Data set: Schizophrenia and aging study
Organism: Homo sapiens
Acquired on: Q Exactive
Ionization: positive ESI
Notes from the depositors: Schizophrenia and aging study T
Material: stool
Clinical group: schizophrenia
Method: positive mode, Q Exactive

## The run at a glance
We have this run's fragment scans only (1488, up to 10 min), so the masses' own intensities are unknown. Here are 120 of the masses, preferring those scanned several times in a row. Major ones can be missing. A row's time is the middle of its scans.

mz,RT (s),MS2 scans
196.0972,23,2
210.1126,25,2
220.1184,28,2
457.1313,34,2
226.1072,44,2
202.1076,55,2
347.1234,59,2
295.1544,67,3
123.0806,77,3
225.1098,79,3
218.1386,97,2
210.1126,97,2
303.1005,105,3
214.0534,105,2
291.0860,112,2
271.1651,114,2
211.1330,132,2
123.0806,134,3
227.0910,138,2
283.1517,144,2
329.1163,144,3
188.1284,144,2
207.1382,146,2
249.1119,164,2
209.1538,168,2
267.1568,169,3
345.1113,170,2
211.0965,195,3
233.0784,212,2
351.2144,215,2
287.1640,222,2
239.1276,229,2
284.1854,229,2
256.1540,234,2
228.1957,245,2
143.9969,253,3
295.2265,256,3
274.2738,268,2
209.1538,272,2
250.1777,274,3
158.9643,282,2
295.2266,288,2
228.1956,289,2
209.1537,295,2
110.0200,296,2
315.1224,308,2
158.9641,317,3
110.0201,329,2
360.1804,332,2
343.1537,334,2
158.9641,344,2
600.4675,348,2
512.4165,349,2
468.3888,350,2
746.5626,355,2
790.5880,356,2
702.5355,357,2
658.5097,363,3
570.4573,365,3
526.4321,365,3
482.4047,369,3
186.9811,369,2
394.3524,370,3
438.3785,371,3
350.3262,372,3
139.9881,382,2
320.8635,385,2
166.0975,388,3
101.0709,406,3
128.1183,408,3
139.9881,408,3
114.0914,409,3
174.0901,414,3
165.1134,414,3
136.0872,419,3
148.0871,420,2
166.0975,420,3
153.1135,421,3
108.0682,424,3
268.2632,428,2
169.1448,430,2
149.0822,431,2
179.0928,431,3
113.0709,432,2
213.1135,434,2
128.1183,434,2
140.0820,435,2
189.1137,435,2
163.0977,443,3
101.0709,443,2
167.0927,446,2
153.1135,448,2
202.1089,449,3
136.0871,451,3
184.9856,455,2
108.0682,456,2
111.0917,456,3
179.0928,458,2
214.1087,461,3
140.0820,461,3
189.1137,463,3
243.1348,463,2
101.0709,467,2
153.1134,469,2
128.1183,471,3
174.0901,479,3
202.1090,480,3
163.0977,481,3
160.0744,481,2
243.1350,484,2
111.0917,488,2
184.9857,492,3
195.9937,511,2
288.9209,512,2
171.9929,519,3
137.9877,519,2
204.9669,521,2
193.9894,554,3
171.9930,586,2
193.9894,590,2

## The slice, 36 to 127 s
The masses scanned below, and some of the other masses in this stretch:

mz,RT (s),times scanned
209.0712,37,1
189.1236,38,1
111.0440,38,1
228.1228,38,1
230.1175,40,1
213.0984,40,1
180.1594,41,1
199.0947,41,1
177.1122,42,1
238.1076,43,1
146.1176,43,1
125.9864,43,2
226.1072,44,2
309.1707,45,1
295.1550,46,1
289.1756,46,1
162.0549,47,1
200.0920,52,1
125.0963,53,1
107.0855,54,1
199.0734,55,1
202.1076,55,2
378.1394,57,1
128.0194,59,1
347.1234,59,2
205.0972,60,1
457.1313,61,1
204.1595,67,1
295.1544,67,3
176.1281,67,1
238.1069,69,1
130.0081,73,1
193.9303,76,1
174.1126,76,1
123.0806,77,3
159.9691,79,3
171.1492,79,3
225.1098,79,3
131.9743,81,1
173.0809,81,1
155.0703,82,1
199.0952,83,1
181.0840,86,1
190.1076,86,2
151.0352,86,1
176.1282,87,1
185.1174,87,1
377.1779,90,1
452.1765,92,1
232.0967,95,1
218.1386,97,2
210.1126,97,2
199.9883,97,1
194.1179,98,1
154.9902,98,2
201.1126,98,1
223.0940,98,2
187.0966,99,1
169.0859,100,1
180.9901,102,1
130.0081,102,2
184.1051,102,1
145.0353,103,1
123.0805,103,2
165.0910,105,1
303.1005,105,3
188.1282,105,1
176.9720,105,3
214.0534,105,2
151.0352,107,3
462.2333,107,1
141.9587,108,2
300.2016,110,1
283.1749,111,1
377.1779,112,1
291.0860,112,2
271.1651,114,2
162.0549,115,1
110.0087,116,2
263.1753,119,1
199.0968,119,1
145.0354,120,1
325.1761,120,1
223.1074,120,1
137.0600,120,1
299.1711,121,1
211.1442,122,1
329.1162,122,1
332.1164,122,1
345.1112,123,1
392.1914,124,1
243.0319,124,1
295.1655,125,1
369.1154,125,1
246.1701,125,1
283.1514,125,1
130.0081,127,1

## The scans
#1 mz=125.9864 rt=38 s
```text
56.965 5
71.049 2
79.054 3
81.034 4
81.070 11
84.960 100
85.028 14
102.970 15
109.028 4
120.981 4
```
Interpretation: Probably not a sample metabolite as such: calcium adduct ion, CaC3H4NO2+.

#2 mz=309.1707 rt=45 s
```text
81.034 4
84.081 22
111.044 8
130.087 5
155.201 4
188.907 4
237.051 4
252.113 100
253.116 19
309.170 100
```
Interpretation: Tentatively CN1CCN(C2=Nc3cc(O)ccc3Nc3ccccc32)CC1 or a related isomer (C18H20N4O, [M+H]+). Class: Benzodiazepines. This scan alone may not settle the call.
Chance of each structure for C18H20N4O [M+H]+:
CN1CCN(C2=Nc3cc(O)ccc3Nc3ccccc32)CC1, p=23%
CN1CCN(C2=Nc3ccc(O)cc3Nc3ccccc32)CC1 (in silico), p=4%
6-(4-methylpiperazin-1-yl)benzo[b][1,4]benzoxazepin-8-amine, CN1CCN(C2=Nc3ccccc3Oc3ccc(N)cc32)CC1, p=3%
something else, p=70%
Fragment ions:
81.034: C5H5O+
84.081: C5H10N+
252.113: C15H14N3O+ (loss of C3H7N)
309.170: C18H21N4O+ precursor

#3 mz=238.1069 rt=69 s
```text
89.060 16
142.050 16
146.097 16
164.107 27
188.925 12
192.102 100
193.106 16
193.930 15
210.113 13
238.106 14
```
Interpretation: Best ion formula, uncertain: C12H16NO4+. Class: Carboxylic acids and derivatives.
Fragment ions:
89.060: C4H9O2+
142.050: C6H8NO3+ (loss of C6H8O)
146.097: C10H12N+ (loss of C2H4O4)
164.107: C10H14NO+ (loss of C2H2O3)
192.102: C11H14NO2+ (loss of CH2O2)
210.113: C11H16NO3+ (loss of CO)
238.106: C12H16NO4+ precursor

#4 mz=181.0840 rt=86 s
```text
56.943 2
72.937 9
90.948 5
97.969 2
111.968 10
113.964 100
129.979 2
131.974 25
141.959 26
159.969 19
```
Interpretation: Likely inorganic or metal-containing ion.

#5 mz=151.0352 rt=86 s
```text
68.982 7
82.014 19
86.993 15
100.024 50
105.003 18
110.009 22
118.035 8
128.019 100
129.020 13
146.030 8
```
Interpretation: Probably not a sample metabolite as such: magnesium adduct ion, MgC5H7N2O2+.

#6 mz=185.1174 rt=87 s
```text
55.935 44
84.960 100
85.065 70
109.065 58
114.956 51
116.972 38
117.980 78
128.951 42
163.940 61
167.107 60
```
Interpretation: Best ion formula, uncertain: C10H17O3+. This scan alone may not settle the call. Some main peaks are unassigned, so the spectrum may be mixed.

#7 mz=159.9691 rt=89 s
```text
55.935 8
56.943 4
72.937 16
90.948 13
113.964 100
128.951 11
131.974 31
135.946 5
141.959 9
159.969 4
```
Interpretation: Likely inorganic or metal-containing ion.

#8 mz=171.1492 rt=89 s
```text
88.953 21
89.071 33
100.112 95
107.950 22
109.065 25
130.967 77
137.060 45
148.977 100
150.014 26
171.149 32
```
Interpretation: Best ion formula, uncertain: C9H19N2O+. Some main peaks are unassigned, so the spectrum may be mixed.

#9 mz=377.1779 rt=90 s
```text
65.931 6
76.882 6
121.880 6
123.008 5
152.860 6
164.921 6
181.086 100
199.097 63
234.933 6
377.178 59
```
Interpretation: Formula candidates: C21H29O4S+, score 0.71; C15H30NaO9+, score 0.27. The first would be C21H28O4S as [M+H]+. If C21H29O4S+: assigned ions: 199.097 C10H15O4+, 181.086 C10H13O3+.

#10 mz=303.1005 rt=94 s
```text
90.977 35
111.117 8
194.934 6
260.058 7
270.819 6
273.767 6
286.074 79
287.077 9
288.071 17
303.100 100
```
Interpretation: Mass differences fit NH3 to 286.074. Small ions: 111.117 C8H15+.

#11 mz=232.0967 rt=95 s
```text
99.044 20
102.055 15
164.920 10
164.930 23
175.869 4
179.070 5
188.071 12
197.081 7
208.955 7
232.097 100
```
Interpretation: The ion is C13H14NO3+. This scan alone may not settle the call.

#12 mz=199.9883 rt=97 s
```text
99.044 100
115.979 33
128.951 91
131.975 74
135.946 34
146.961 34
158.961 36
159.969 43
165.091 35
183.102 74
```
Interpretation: Probably not a sample metabolite as such: iron adduct ion, FeC5H8N2O3+.

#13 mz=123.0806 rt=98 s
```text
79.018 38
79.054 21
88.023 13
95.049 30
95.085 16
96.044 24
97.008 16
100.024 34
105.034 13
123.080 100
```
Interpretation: Likely formula C8H10O ([M+H]+, ion C8H11O+).

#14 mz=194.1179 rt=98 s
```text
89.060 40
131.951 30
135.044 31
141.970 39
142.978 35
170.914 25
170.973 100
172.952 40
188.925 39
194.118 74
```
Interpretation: Best ion formula, uncertain: C11H16NO2+. This scan alone may not settle the call. Some main peaks are unassigned, so the spectrum may be mixed.

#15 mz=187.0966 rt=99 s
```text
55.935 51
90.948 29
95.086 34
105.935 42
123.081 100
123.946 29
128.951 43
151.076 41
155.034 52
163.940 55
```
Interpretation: Likely formula C9H14O4 ([M+H]+, ion C9H15O4+). Some main peaks are unassigned, so the spectrum may be mixed.

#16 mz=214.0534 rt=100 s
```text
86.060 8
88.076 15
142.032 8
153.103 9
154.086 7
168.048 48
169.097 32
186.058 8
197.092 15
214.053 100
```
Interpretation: Best ion formula, uncertain: C9H12NO3S+. This scan alone may not settle the call.
Fragment ions:
86.060: C4H8NO+
142.032: C6H8NOS+ (loss of C3H4O2)
154.086: C8H12NO2+ (loss of COS)
168.048: C8H10NOS+ (loss of CH2O2)
186.058: C8H12NO2S+ (loss of CO)
214.053: C9H12NO3S+ precursor

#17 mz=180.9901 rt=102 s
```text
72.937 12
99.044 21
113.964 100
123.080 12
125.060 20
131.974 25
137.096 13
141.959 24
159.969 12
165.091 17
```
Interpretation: Likely inorganic or metal-containing ion. This scan alone may not settle the call.

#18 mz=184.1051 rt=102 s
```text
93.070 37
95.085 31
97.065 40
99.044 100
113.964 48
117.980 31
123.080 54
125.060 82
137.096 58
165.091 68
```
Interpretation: Likely formula C10H14O3 ([M+H]+, ion C10H15O3+). The selected precursor is its M+1 isotope peak.

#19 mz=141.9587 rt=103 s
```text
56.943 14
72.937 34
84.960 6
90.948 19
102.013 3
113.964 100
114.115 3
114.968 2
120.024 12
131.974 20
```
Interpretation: Likely inorganic or metal-containing ion.

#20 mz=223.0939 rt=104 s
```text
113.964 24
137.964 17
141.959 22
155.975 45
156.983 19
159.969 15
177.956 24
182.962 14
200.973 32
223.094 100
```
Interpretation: The ion is C10H16NaO4+. This ion alone may not settle the call. Some main peaks are unassigned, so the spectrum may be mixed.

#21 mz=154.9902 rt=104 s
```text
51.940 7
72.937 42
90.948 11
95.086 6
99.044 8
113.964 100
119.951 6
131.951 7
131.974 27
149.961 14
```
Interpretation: Likely inorganic or metal-containing ion.

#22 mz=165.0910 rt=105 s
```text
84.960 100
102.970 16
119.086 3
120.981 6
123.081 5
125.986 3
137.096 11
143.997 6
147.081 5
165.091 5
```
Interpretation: The ion is C10H13O2+. Some main peaks are unassigned, so the spectrum may be mixed.

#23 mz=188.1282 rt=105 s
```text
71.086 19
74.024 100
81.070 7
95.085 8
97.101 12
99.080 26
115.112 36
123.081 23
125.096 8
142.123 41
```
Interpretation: Tentatively 2-amino-4-oxononanoic acid, CCCCCC(=O)CC(N)C(=O)O (C9H17NO3, [M+H]+). Class: Carboxylic acids and derivatives.
Chance of each structure for C9H17NO3 [M+H]+:
2-amino-4-oxononanoic acid, CCCCCC(=O)CC(N)C(=O)O, p=69%
something else, p=31%
Fragment ions:
71.086: C5H11+
74.024: C2H4NO2+
81.070: C6H9+
95.085: C7H11+ (loss of C2H7NO3)
97.101: C7H13+ (loss of C2H5NO3)
99.080: C6H11O+ (loss of C3H7NO2)
115.112: C7H15O+ (loss of C2H3NO2)
123.081: C8H11O+
125.096: C8H13O+ (loss of CH5NO2)
142.123: C8H16NO+ (loss of CH2O2)

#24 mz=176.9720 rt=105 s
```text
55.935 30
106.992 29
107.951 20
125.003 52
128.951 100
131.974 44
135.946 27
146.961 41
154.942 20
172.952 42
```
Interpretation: Likely inorganic or metal-containing ion.

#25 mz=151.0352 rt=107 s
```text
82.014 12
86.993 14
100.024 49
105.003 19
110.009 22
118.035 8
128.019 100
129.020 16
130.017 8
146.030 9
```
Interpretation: Probably not a sample metabolite as such: magnesium adduct ion, MgC5H7N2O2+.

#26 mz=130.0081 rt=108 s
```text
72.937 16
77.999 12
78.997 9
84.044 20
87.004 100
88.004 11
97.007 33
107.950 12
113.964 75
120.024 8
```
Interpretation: Not annotated.

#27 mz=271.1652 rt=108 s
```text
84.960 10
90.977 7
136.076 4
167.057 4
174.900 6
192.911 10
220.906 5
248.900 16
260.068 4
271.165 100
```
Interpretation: Best ion formula, uncertain: C13H23N2O4+. This scan alone may not settle the call.

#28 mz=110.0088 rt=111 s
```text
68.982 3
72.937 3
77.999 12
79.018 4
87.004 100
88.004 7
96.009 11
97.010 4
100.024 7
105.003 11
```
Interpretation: Probably not a sample metabolite as such: magnesium adduct ion, MgC3H4NO2+.

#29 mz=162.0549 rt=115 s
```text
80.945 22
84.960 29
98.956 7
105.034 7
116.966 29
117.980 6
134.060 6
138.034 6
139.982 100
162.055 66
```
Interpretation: Probably not a sample metabolite as such: magnesium adduct ion, MgC3H12N3OS+.

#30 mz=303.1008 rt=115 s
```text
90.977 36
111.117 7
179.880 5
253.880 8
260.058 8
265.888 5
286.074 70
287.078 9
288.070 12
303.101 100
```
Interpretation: Mass differences fit NH3 to 286.074. Small ions: 111.117 C8H15+.

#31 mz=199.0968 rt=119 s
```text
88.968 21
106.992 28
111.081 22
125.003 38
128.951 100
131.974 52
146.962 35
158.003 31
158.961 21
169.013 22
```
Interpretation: The ion is C10H15O4+. This scan alone may not settle the call. Some main peaks are unassigned, so the spectrum may be mixed.

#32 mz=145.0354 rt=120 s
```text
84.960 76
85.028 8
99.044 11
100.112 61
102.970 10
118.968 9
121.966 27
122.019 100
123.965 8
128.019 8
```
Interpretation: Small ions: 99.044 C5H7O2+, 85.028 C4H5O2+.

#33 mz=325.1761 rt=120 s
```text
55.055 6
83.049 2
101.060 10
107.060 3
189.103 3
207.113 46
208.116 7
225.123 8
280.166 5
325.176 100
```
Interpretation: Small ions: 107.060 C6H7N2+, 101.060 C5H9O2+, 55.055 C4H7+. Formula candidates: C16H25N2O5+, score 0.41.

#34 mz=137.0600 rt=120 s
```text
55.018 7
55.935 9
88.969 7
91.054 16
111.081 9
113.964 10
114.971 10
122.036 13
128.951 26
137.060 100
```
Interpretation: Likely formula C8H8O2 ([M+H]+, ion C8H9O2+).

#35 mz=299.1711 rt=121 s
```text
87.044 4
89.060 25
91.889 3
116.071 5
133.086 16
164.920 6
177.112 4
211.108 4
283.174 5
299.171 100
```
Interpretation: Best ion formula, uncertain: C13H23N4O4+. This spectrum alone may not be enough to confirm it.
Chance of each structure for C13H22N4O4 [M+H]+:
CCCC(=O)NC(CCCN=C1NC(=O)C(C)N1)C(=O)O (in silico), p=11%
something else, p=89%
Fragment ions:
87.044: C4H7O2+
89.060: C4H9O2+
116.071: C5H10NO2+
133.086: C6H13O3+
177.112: C8H17O4+
211.108: C10H15N2O3+ (loss of C3H8N2O)
299.171: C13H23N4O4+ precursor

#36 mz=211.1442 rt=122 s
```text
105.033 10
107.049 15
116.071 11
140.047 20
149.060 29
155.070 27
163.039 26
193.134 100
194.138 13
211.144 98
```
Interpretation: Likely formula C11H18N2O2 ([M+H]+, ion C11H19N2O2+).
Chance of each structure for C11H18N2O2 [M+H]+:
8-(1H-imidazol-5-yl)octanoic acid, O=C(O)CCCCCCCc1cnc[nH]1, p=35%
something else, p=65%
Fragment ions:
105.033: C7H5O+
107.049: C7H7O+
116.071: C5H10NO2+ (loss of C6H9N)
193.134: C11H17N2O+ (loss of H2O)
211.144: C11H19N2O2+ precursor

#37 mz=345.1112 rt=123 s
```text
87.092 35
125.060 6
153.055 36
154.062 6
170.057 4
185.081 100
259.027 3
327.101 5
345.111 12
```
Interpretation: Best ion formula, uncertain: C14H21N2O6S+.
Fragment ions:
87.092: C4H11N2+
125.060: C7H9O2+
153.055: C8H9O3+
185.081: C9H13O4+
327.101: C14H19N2O5S+ (loss of H2O)
345.111: C14H21N2O6S+ precursor

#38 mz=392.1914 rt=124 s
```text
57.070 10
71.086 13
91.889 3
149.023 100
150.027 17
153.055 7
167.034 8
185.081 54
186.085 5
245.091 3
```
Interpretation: Best ion formula, uncertain: C17H30NO9+.
Fragment ions:
57.070: C4H9+
71.086: C5H11+
149.023: C8H5O3+
153.055: C8H9O3+
167.034: C8H7O4+
185.081: C9H13O4+

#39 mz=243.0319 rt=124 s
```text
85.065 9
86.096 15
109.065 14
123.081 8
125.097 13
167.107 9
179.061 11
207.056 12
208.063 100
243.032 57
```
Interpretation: Best ion formula, uncertain: C13H8ClN2O+.
Fragment ions:
179.061: C12H7N2+ (loss of CHClO)
207.056: C13H7N2O+ (loss of HCl)
208.063: C13H8N2O+•
243.032: C13H8ClN2O+ precursor

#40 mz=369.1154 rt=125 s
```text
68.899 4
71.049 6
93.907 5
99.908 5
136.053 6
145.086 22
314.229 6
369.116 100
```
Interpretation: Best ion formula, uncertain: C15H22NaO9+. This scan alone may not settle the call.
Fragment ions:
71.049: C4H7O+
145.086: C7H13O3+
369.116: C15H22NaO9+ precursor

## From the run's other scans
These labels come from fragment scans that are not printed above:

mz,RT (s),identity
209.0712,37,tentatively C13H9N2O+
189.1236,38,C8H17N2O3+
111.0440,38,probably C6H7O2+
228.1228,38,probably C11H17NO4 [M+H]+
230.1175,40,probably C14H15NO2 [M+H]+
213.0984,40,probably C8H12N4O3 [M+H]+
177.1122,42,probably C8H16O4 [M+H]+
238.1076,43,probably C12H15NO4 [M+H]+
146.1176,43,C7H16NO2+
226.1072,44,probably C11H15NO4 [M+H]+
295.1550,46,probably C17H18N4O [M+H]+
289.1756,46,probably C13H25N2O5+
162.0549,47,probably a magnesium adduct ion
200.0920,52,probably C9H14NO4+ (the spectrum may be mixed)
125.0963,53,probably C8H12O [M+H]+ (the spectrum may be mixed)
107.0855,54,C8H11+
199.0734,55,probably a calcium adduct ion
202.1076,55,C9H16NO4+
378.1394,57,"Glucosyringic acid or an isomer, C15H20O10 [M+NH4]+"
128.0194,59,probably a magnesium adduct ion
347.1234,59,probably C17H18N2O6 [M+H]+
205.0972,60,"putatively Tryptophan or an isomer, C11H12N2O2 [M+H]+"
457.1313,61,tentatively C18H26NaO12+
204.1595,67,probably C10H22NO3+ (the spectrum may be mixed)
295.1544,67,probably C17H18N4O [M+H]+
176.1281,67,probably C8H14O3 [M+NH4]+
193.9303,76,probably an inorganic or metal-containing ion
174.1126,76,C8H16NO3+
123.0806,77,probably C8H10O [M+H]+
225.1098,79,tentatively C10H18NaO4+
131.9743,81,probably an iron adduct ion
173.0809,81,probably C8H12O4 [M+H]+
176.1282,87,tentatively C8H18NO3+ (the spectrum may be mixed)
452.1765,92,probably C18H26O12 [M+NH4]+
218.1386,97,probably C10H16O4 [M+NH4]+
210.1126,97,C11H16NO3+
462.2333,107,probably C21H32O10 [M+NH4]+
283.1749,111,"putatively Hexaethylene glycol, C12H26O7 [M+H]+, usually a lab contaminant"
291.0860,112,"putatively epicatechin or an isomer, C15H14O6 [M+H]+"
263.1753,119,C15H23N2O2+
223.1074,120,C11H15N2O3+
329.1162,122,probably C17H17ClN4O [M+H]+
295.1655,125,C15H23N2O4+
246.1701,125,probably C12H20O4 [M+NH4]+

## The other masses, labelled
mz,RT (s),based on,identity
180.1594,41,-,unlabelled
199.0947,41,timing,probably [M+Na]+ of the molecule that gives 177.1122 (C8H16O4)
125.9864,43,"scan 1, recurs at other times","probably a calcium adduct ion (perhaps background, or a peak's tail)"
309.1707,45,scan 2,"tentatively CN1CCN(C2=Nc3cc(O)ccc3Nc3ccccc32)CC1 or an isomer, C18H20N4O [M+H]+"
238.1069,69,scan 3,tentatively C12H16NO4+
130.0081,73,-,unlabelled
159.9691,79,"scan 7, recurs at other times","probably an inorganic or metal-containing ion (perhaps background, or a peak's tail)"
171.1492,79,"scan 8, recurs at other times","tentatively C9H19N2O+ (the spectrum may be mixed) (perhaps background, or a peak's tail)"
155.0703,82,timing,probably [M+H-H2O]+ of the molecule that gives 173.0809 (C8H12O4)
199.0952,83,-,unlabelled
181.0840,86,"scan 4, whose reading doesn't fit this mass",unlabelled
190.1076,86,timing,probably [M+NH4]+ of the molecule that gives 173.0809 (C8H12O4)
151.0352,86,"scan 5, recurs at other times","probably a magnesium adduct ion (perhaps background, or a peak's tail)"
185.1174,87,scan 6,tentatively C10H17O3+ (the spectrum may be mixed)
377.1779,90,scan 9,unlabelled
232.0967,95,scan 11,probably C13H14NO3+
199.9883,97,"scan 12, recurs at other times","probably an iron adduct ion (perhaps background, or a peak's tail)"
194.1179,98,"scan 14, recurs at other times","tentatively C11H16NO2+ (the spectrum may be mixed) (perhaps background, or a peak's tail)"
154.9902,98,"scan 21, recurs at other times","probably an inorganic or metal-containing ion (perhaps background, or a peak's tail)"
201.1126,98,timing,probably [M+H]+ of the molecule that gives 218.1386 (C10H16O4)
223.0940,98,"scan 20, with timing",probably [M+Na]+ of the molecule that gives 218.1386 (C10H16O4)
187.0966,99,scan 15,probably C9H14O4 [M+H]+ (the spectrum may be mixed)
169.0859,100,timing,probably [M+H-H2O]+ of the molecule that gives 187.0966 (C9H14O4)
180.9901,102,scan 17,probably an inorganic or metal-containing ion
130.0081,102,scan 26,unlabelled
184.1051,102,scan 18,perhaps an isotope peak of C10H15O3+
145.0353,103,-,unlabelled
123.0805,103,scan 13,probably C8H10O [M+H]+
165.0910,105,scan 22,probably C10H13O2+ (the spectrum may be mixed)
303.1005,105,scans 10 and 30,unlabelled
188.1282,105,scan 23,"tentatively 2-amino-4-oxononanoic acid, C9H17NO3 [M+H]+"
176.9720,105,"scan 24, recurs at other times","probably an inorganic or metal-containing ion (perhaps background, or a peak's tail)"
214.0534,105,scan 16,tentatively C9H12NO3S+
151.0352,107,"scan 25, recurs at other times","probably a magnesium adduct ion (perhaps background, or a peak's tail)"
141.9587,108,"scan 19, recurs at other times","probably an inorganic or metal-containing ion (perhaps background, or a peak's tail)"
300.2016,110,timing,"probably [M+NH4]+ of the molecule that gives 283.1749 (putatively Hexaethylene glycol), usually a lab contaminant"
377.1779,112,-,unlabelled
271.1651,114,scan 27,tentatively C13H23N2O4+
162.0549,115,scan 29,probably a magnesium adduct ion
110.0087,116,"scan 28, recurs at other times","probably a magnesium adduct ion (perhaps background, or a peak's tail)"
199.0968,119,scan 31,probably C10H15O4+ (the spectrum may be mixed)
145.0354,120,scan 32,unlabelled
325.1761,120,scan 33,unlabelled
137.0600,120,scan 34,probably C8H8O2 [M+H]+
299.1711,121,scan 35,tentatively C13H23N4O4+
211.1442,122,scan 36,probably C11H18N2O2 [M+H]+
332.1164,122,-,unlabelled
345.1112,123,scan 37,tentatively C14H21N2O6S+
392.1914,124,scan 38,tentatively C17H30NO9+
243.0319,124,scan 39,tentatively C13H8ClN2O+
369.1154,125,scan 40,tentatively C15H22NaO9+
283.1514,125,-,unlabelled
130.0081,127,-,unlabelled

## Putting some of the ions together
- At 42 s, 2 masses probably come from one molecule, C8H16O4: 177.1122 [M+H]+ and 199.0947 [M+Na]+.
- At 81 s, 3 masses probably come from one molecule, C8H12O4: 173.0809 [M+H]+, 190.1076 [M+NH4]+ and 155.0703 [M+H-H2O]+.
- At 97 s, 3 masses probably come from one molecule, C10H16O4: 218.1386 [M+NH4]+, 201.1126 [M+H]+ and 223.0940 [M+Na]+.
- At 99 s, 2 masses probably come from one molecule, C9H14O4: 187.0966 [M+H]+ and 169.0859 [M+H-H2O]+.
- At 111 s, 2 masses probably come from one molecule, putatively Hexaethylene glycol (C12H26O7), usually a lab contaminant: 283.1749 [M+H]+ and 300.2016 [M+NH4]+.